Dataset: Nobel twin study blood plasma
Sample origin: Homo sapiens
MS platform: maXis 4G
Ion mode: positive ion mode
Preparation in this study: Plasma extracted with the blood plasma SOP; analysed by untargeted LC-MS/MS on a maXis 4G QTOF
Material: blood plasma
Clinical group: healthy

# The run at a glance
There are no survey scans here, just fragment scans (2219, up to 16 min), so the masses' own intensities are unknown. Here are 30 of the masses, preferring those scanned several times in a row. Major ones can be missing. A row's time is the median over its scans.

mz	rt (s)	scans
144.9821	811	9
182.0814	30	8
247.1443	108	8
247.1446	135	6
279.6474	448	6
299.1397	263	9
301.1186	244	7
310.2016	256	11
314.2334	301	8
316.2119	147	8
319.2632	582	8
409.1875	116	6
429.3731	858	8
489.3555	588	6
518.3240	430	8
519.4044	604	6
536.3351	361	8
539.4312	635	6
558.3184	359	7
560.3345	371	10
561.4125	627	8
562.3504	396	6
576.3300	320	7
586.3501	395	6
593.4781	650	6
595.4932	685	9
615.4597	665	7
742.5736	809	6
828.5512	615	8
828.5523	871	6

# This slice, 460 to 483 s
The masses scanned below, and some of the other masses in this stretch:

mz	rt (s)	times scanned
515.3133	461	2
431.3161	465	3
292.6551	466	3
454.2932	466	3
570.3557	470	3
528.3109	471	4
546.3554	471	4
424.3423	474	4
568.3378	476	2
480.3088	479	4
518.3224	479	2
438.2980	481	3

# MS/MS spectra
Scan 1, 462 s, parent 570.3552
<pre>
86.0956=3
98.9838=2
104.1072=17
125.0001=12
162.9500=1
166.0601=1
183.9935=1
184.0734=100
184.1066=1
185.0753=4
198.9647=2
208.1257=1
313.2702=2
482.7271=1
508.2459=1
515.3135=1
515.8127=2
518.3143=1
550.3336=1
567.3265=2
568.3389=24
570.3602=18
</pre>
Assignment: Fragments are those of a lysophosphatidylcholine. Mass fits LPC 22:5, C30H52NO7P, as [M+H]+.
Fragment ions: 104.1072 C5H14NO+; 125.0001 C2H6O4P+; 184.0734 C5H15NO4P+; 570.3602 C30H53NO7P+ (precursor)

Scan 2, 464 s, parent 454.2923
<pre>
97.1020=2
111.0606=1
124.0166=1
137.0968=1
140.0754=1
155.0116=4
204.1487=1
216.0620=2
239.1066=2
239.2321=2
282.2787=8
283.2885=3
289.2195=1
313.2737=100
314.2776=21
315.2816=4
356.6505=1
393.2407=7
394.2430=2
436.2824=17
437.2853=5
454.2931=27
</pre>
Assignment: Lipid: LPE 16:0 (C21H44NO7P, [M+H]+). The spectrum gives chain length, not branching or attachment site.
Fragment ions: 282.2787 C18H36NO+; 313.2737 C19H37O3+; 393.2407 C19H38O6P+; 436.2824 C21H43NO6P+; 454.2931 C21H45NO7P+ (precursor)

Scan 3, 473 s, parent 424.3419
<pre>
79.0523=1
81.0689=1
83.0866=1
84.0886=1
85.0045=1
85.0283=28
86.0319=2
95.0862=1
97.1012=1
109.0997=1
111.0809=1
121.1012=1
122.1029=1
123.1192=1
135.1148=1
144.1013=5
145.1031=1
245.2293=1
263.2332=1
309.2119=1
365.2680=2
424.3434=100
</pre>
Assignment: CAR 18:2, C25H45NO4, [M+H]+; acylcarnitine by its class-specific fragments.
Fragment ions: 85.0283 C4H5O2+; 144.1013 C7H14NO2+; 365.2680 C22H37O4+; 424.3434 C25H46NO4+ (precursor)

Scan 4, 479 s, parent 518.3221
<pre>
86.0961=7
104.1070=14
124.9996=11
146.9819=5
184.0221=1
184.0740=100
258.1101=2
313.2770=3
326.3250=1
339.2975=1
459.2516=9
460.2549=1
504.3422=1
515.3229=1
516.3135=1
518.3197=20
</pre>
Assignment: The ion is C24H50NNaO7P+. Likely class: Glycerophospholipids.
Fragment ions: 86.0961 C5H12N+; 104.1070 C5H14NO+; 146.9819 C2H5NaO4P+; 518.3197 C24H50NNaO7P+ (precursor)

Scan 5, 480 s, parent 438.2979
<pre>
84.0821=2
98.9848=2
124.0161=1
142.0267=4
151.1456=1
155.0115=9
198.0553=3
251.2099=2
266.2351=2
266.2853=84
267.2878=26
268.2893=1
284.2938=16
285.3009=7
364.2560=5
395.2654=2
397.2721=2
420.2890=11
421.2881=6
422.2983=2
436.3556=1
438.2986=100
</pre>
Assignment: Ion C21H45NO6P+, likely [M+H]+ of C21H44NO6P; structure open. Likely class: Glycerophospholipids.
Fragment ions: 142.0267 C2H9NO4P+; 155.0115 C3H8O5P+; 266.2853 C18H36N+; 420.2890 C21H43NO5P+; 438.2986 C21H45NO6P+ (precursor)

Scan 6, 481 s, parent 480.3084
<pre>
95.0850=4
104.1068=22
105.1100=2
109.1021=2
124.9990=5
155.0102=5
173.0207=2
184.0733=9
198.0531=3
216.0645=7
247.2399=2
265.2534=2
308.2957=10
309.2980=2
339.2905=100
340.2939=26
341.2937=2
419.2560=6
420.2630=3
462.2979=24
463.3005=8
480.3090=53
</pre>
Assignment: The ion is C23H47NO7P+. Likely class: Glycerophospholipids.
Fragment ions: 95.0850 C7H11+; 104.1068 C5H14NO+; 124.9990 C2H6O4P+; 155.0102 C3H8O5P+; 184.0733 C5H15NO4P+; 308.2957 C20H38NO+; 339.2905 C21H39O3+; 419.2560 C21H40O6P+; 462.2979 C23H45NO6P+; 480.3090 C23H47NO7P+ (precursor)

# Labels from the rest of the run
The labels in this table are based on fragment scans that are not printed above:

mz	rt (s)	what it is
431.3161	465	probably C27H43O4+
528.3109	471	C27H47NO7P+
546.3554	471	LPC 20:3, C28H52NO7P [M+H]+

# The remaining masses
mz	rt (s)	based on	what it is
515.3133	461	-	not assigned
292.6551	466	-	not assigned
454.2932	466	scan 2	LPE 16:0, C21H44NO7P [M+H]+
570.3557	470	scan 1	LPC 22:5, C30H52NO7P [M+H]+
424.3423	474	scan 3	CAR 18:2, C25H45NO4 [M+H]+
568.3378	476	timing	probably [M+Na]+ of the molecule that gives 546.3554 (LPC 20:3)
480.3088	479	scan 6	C23H47NO7P+
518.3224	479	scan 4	C24H50NNaO7P+
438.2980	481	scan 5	probably C21H44NO6P [M+H]+

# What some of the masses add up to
- At 471 s, 2 masses probably come from one molecule, LPC 20:3 (C28H52NO7P): 546.3554 [M+H]+ and 568.3378 [M+Na]+.